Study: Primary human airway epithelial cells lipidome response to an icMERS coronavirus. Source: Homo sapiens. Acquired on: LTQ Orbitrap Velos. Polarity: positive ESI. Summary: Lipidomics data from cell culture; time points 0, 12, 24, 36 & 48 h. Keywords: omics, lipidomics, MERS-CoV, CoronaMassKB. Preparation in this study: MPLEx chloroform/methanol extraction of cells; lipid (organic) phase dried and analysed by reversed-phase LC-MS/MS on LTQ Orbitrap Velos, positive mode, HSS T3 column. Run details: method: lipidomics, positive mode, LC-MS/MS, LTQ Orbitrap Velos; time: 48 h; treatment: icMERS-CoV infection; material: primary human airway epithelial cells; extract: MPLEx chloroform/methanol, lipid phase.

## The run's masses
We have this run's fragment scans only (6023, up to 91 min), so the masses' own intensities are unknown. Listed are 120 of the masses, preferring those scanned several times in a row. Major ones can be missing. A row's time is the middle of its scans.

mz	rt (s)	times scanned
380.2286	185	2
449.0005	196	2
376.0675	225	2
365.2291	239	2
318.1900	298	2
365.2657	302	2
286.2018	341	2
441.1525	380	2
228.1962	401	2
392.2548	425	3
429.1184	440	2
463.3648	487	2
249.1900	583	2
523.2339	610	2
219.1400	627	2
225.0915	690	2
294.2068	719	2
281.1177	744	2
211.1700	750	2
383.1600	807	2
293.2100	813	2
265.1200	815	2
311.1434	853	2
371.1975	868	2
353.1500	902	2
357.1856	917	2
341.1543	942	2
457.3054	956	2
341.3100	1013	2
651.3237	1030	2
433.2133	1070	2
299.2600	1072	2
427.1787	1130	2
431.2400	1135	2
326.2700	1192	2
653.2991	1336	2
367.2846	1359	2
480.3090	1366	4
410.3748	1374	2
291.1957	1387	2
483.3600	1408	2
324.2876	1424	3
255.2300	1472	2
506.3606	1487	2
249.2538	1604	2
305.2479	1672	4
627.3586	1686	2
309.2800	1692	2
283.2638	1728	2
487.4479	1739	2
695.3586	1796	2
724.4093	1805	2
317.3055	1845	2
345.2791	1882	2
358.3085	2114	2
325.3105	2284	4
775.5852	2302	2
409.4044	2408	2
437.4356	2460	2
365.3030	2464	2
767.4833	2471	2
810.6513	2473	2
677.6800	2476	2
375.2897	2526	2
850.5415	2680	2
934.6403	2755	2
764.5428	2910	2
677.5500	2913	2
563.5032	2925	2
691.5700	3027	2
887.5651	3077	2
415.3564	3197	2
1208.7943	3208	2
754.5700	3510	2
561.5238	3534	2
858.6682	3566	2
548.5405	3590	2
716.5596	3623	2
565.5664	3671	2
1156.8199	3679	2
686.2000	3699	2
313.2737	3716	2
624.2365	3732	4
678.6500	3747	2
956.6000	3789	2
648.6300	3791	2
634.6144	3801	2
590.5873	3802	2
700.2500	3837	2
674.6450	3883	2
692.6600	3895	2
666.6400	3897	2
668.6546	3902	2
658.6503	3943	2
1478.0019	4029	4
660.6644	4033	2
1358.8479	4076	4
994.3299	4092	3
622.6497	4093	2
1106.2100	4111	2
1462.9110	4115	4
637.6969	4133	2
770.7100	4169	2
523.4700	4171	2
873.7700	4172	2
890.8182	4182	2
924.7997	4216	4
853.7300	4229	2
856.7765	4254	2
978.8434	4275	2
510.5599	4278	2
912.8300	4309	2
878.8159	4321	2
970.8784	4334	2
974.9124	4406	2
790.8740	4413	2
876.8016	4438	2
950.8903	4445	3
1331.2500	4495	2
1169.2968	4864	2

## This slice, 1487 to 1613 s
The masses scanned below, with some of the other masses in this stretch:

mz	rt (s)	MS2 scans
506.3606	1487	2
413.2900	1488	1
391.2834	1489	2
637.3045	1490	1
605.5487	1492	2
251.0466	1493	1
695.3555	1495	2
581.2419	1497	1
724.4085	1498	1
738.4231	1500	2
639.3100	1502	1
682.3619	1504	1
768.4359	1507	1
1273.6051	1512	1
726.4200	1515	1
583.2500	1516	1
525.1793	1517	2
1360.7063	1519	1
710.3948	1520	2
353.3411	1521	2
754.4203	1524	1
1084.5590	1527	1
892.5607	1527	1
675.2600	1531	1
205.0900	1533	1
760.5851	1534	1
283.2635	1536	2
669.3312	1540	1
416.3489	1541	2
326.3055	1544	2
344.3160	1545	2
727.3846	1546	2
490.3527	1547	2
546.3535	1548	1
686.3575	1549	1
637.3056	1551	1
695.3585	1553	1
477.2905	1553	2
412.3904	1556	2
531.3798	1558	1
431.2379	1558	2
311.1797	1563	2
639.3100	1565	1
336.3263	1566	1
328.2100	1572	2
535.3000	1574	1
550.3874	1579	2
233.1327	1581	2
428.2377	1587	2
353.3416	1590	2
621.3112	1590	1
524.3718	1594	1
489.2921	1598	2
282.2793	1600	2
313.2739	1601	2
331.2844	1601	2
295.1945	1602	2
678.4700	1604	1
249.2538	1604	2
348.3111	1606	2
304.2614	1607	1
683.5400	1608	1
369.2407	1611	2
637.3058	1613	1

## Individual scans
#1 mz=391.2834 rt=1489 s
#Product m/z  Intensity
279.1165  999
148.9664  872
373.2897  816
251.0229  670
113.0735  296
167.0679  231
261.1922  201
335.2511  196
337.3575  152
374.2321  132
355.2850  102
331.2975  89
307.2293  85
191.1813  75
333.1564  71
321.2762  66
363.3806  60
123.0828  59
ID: Tentative composition C24H39O4+. A better scan would help confirm this. Much of the strong signal is not assigned to this ion.

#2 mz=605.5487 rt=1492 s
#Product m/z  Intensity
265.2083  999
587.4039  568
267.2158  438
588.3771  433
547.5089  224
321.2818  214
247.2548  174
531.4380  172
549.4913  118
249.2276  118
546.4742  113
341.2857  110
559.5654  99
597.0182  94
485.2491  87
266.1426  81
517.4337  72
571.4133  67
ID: The ion is C39H73O4+. A better scan would help confirm this.

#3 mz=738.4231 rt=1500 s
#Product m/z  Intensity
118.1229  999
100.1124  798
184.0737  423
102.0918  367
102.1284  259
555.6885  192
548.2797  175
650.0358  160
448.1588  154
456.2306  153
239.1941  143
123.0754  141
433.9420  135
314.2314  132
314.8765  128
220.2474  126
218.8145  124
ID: Fragments with one fitting formula: 118.1229 C6H16NO+, 102.1284 C6H16N+, 102.0918 C5H12NO+, 100.1124 C6H14N+.

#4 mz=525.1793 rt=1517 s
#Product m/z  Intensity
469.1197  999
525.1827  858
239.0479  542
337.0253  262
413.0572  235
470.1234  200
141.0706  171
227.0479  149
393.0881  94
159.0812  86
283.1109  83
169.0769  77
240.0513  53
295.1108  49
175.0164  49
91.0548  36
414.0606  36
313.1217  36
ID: Ion C25H35O8P2+, likely [M+H]+ of C25H34O8P2; structure open.
Peak assignments:
- 141.0706 C11H9+
- 159.0812 C11H11O+
- 175.0164 C6H8O4P+
- 227.0479 C10H12O4P+
- 239.0479 C11H12O4P+
- 337.0253 C11H15O8P2+
- 413.0572 C17H19O8P2+
- 469.1197 C21H27O8P2+
- 525.1827 C25H35O8P2+ (precursor)
Structure candidates for C25H34O8P2 [M+H]+, most likely first:
- CC(C)(C)c1ccc(OP2(=O)OCC3(CO2)COP(=O)(Oc2ccc(C(C)(C)C)cc2)OC3)cc1 (in silico) (0.12)
- CC(C)(C)c1ccccc1OP1(=O)OCC2(CO1)COP(=O)(Oc1ccccc1C(C)(C)C)OC2 (in silico) (0.05)
- not listed (0.83)

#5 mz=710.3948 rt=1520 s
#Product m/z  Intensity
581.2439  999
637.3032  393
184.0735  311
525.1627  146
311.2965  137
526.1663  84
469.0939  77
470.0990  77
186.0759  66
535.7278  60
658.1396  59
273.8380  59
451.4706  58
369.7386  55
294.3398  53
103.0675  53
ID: Tentative formulas, best first: C37H62NO8P2+ 0.11.

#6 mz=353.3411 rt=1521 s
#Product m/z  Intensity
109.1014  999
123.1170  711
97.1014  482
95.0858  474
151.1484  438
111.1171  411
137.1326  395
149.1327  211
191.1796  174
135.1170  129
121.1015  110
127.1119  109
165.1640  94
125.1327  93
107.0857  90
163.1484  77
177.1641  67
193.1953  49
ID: Ion C23H45O2+, likely [M+H]+ of C23H44O2; structure open.
Peak assignments:
- 95.0858 C7H11+
- 97.1014 C7H13+
- 107.0857 C8H11+
- 109.1014 C8H13+
- 111.1171 C8H15+
- 121.1015 C9H13+
- 123.1170 C9H15+
- 125.1327 C9H17+
- 127.1119 C8H15O+
- 135.1170 C10H15+
- 137.1326 C10H17+
- 149.1327 C11H17+
- 151.1484 C11H19+
- 163.1484 C12H19+
- 165.1640 C12H21+
- 177.1641 C13H21+
- 191.1796 C14H23+
- 193.1953 C14H25+

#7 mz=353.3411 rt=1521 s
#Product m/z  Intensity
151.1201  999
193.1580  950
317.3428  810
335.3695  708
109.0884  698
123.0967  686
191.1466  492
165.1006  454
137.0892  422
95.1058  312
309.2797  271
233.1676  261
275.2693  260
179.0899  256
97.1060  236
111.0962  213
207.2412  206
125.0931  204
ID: The ion is C23H45O2+. A better scan would help confirm this. Much of the strong signal is not assigned to this ion.

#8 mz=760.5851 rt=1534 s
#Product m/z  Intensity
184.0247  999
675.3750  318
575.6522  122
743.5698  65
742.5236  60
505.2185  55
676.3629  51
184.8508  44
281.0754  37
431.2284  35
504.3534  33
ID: The ion is C42H83NO8P+.
Peak assignments:
- 184.0247 C7H6NO5+
- 575.6522 C41H83+

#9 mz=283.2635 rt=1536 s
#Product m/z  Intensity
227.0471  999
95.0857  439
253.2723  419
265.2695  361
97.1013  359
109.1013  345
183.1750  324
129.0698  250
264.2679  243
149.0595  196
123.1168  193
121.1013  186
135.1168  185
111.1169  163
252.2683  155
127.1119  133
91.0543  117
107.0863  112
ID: The ion is C18H35O2+.
Peak assignments:
- 91.0543 C7H7+
- 95.0857 C7H11+
- 97.1013 C7H13+
- 107.0863 C8H11+
- 109.1013 C8H13+
- 111.1169 C8H15+
- 121.1013 C9H13+
- 123.1168 C9H15+
- 127.1119 C8H15O+
- 135.1168 C10H15+
- 183.1750 C12H23O+

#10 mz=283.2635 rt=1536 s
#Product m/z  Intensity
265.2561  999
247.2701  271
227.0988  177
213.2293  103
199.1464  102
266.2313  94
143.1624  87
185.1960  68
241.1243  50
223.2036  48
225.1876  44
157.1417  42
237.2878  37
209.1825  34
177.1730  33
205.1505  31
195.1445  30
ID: Ion C18H35O2+, likely [M+H]+ of C18H34O2; structure open.

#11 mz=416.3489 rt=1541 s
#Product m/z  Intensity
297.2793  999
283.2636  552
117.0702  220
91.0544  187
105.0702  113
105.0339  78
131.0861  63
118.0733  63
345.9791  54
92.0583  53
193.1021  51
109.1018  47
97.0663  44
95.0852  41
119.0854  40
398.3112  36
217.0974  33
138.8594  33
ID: Fragments with one fitting formula: 131.0861 C10H11+, 117.0702 C9H9+, 105.0702 C8H9+, 91.0544 C7H7+. Tentative formulas, best first: C22H46N3O4+ 0.39.

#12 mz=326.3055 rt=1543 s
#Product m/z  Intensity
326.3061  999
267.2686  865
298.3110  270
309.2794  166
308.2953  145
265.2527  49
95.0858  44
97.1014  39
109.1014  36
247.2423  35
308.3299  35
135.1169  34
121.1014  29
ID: The ion is C20H40NO2+.
Peak assignments:
- 95.0858 C7H11+
- 97.1014 C7H13+
- 109.1014 C8H13+
- 247.2423 C18H31+
- 265.2527 C18H33O+
- 267.2686 C18H35O+
- 298.3110 C19H40NO+
- 308.2953 C20H38NO+
- 309.2794 C20H37O2+
- 326.3061 C20H40NO2+ (precursor)

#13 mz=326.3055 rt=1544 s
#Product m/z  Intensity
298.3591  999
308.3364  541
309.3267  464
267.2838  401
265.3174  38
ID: The ion is C20H40NO2+. Much of the strong signal is not assigned to this ion.

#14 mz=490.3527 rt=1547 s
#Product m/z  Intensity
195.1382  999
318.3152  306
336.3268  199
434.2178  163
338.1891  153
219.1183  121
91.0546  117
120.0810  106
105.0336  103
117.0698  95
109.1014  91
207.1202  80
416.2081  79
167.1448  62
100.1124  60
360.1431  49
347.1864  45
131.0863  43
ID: Tentative formulas, best first: C29H48NO5+ 0.63. Under C29H48NO5+: fragments: 347.1864 C20H27O5+, 336.3268 C22H42NO+, 318.3152 C22H40N+, 219.1183 C17H15+, 195.1382 C12H19O2+, 131.0863 C10H11+, 120.0810 C8H10N+, 117.0698 C9H9+, 109.1014 C8H13+, 105.0336 C7H5O+, 100.1124 C6H14N+, 91.0546 C7H7+.

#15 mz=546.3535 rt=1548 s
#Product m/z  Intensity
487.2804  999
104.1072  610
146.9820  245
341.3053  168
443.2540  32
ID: Lipid LPC 18:0 (C26H54NO7P, [M+Na]+), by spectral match.
Peak assignments:
- 104.1072 C5H14NO+
- 146.9820 C2H5NaO4P+
- 341.3053 C21H41O3+
- 443.2540 C21H41NaO6P+
- 487.2804 C23H45NaO7P+

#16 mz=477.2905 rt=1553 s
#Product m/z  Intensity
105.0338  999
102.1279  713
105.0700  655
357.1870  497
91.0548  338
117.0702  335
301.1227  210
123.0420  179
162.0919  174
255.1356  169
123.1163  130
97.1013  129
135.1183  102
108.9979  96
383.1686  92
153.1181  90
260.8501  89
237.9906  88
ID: Fragments with one fitting formula: 123.1163 C9H15+, 117.0702 C9H9+, 105.0700 C8H9+, 102.1279 C6H16N+, 97.1013 C7H13+, 91.0548 C7H7+.

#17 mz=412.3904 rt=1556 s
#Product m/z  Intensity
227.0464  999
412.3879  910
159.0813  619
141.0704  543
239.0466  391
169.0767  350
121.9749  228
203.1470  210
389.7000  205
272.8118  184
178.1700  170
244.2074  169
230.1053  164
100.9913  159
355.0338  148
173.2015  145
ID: Fragments with one fitting formula: 173.2015 C10H25N2+, 141.0704 C11H9+.

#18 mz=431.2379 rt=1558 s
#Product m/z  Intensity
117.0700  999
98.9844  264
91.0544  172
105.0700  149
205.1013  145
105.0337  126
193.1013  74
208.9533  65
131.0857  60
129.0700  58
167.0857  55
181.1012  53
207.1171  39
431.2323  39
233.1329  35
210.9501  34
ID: Fragments with one fitting formula: 131.0857 C10H11+, 129.0700 C10H9+, 117.0700 C9H9+, 105.0700 C8H9+, 91.0544 C7H7+.

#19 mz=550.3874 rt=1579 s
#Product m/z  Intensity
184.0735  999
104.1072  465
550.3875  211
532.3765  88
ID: [M+H]+ of LPC 20:1, C28H56NO7P (rule-based lipid annotation).
Peak assignments:
- 104.1072 C5H14NO+
- 184.0735 C5H15NO4P+
- 532.3765 C28H55NO6P+
- 550.3875 C28H57NO7P+ (precursor)

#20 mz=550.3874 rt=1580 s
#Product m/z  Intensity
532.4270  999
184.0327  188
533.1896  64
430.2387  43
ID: The ion is C28H57NO7P+. A better scan would help confirm this. Much of the strong signal is not assigned to this ion.

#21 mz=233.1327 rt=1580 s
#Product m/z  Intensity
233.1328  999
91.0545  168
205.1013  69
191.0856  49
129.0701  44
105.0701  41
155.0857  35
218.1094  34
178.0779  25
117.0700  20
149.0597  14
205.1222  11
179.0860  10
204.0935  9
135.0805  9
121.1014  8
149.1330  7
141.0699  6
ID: The ion is C18H17+.
Peak assignments:
- 91.0545 C7H7+
- 105.0701 C8H9+
- 117.0700 C9H9+
- 129.0701 C10H9+
- 155.0857 C12H11+
- 178.0779 C14H10+•
- 179.0860 C14H11+
- 191.0856 C15H11+
- 205.1013 C16H13+
- 218.1094 C17H14+•
- 233.1328 C18H17+ (precursor)

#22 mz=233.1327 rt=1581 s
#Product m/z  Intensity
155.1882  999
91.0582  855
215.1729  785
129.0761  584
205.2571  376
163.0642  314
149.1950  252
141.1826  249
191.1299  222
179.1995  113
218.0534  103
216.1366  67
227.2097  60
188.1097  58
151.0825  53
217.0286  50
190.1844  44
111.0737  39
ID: The ion is C18H17+. A better scan would help confirm this. Much of the strong signal is not assigned to this ion.

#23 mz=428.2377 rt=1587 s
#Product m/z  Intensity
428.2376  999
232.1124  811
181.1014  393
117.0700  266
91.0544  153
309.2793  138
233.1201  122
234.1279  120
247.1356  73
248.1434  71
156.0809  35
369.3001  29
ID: Tentative formulas, best first: C32H30N+ 0.71. Under C32H30N+: assigned product ions: 248.1434 C18H18N+, 234.1279 C17H16N+, 232.1124 C17H14N+, 181.1014 C14H13+, 156.0809 C11H10N+, 117.0700 C9H9+, 91.0544 C7H7+.

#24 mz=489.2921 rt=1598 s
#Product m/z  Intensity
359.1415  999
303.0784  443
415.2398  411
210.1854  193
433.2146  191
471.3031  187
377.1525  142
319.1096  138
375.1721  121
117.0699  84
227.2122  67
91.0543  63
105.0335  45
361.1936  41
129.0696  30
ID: Fragments with one fitting formula: 117.0699 C9H9+, 91.0543 C7H7+.

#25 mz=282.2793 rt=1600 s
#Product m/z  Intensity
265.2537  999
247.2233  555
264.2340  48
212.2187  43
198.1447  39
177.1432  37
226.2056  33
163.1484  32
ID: The ion is C18H36NO+.
Peak assignments:
- 265.2537 C18H33O+

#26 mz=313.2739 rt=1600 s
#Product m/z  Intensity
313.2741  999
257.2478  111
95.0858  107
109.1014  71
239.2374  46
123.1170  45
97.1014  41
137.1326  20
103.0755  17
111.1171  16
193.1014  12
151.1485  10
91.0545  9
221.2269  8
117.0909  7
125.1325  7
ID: The ion is C19H37O3+.
Peak assignments:
- 91.0545 C7H7+
- 95.0858 C7H11+
- 97.1014 C7H13+
- 103.0755 C5H11O2+
- 109.1014 C8H13+
- 111.1171 C8H15+
- 117.0909 C6H13O2+
- 123.1170 C9H15+
- 125.1325 C9H17+
- 137.1326 C10H17+
- 151.1485 C11H19+
- 221.2269 C16H29+
- 239.2374 C16H31O+
- 257.2478 C16H33O2+
- 313.2741 C19H37O3+ (precursor)

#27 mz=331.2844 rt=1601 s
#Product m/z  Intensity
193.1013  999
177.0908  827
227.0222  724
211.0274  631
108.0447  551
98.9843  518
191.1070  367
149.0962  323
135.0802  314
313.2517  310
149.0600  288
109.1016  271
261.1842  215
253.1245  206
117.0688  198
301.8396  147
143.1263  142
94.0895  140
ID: The ion is C19H39O4+. A better scan would help confirm this.

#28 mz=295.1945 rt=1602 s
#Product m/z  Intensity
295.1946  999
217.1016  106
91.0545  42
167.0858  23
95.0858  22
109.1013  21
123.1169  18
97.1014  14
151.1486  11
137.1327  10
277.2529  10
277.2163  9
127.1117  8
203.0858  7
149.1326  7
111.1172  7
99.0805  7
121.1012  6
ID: Fragments with one fitting formula: 151.1486 C11H19+, 149.1326 C11H17+, 137.1327 C10H17+, 123.1169 C9H15+, 121.1012 C9H13+, 111.1172 C8H15+, 109.1013 C8H13+, 97.1014 C7H13+, 95.0858 C7H11+, 91.0545 C7H7+.

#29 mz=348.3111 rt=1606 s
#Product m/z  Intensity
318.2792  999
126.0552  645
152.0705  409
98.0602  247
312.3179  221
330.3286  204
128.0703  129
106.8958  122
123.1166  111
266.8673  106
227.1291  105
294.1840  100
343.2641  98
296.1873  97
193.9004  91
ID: Tentative composition C19H42NO4+. A better scan would help confirm this.

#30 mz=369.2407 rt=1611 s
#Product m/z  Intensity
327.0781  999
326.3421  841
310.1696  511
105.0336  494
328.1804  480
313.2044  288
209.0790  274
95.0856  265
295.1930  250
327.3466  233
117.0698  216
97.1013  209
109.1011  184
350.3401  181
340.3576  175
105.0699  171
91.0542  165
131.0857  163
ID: Fragments with one fitting formula: 131.0857 C10H11+, 117.0698 C9H9+, 109.1011 C8H13+, 105.0699 C8H9+, 97.1013 C7H13+, 95.0856 C7H11+, 91.0542 C7H7+.

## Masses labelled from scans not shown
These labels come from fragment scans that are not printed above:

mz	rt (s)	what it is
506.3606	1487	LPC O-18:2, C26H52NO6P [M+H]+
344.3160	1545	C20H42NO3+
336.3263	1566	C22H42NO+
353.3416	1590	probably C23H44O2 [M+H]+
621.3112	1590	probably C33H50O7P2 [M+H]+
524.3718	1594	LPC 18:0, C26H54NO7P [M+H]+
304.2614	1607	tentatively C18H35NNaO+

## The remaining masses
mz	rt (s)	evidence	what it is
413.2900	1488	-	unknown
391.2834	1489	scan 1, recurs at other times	tentatively C24H39O4+ (the spectrum may be mixed) (perhaps background, or a peak's tail)
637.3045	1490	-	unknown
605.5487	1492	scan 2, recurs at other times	probably C39H73O4+ (perhaps background, or a peak's tail)
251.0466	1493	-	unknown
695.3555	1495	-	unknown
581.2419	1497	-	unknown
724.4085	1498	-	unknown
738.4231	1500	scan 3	unknown
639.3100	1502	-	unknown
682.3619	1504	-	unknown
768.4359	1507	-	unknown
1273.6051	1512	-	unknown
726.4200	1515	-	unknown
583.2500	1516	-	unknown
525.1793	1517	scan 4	probably C25H34O8P2 [M+H]+
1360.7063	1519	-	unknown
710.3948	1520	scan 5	unknown
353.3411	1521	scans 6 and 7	probably C23H44O2 [M+H]+
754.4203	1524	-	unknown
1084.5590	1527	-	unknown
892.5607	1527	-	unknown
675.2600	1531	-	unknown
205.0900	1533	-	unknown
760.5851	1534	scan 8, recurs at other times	C42H83NO8P+ (perhaps background, or a peak's tail)
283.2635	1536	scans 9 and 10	probably C18H34O2 [M+H]+
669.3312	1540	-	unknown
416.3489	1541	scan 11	unknown
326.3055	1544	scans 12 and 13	C20H40NO2+
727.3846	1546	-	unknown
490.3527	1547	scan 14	unknown
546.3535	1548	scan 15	putatively LPC 18:0, C26H54NO7P [M+Na]+
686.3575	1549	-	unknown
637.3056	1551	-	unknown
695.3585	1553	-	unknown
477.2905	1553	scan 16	unknown
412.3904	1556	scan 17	unknown
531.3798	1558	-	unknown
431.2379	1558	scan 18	unknown
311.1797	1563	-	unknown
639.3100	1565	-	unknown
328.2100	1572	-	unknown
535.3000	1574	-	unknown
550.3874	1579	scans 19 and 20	LPC 20:1, C28H56NO7P [M+H]+
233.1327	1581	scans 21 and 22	C18H17+
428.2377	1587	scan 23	unknown
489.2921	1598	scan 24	unknown
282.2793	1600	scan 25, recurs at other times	C18H36NO+ (perhaps background, or a peak's tail)
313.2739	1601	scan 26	C19H37O3+
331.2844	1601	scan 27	probably C19H39O4+
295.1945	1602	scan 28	unknown
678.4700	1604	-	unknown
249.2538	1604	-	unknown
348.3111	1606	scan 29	tentatively C19H42NO4+
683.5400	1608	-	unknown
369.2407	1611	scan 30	unknown
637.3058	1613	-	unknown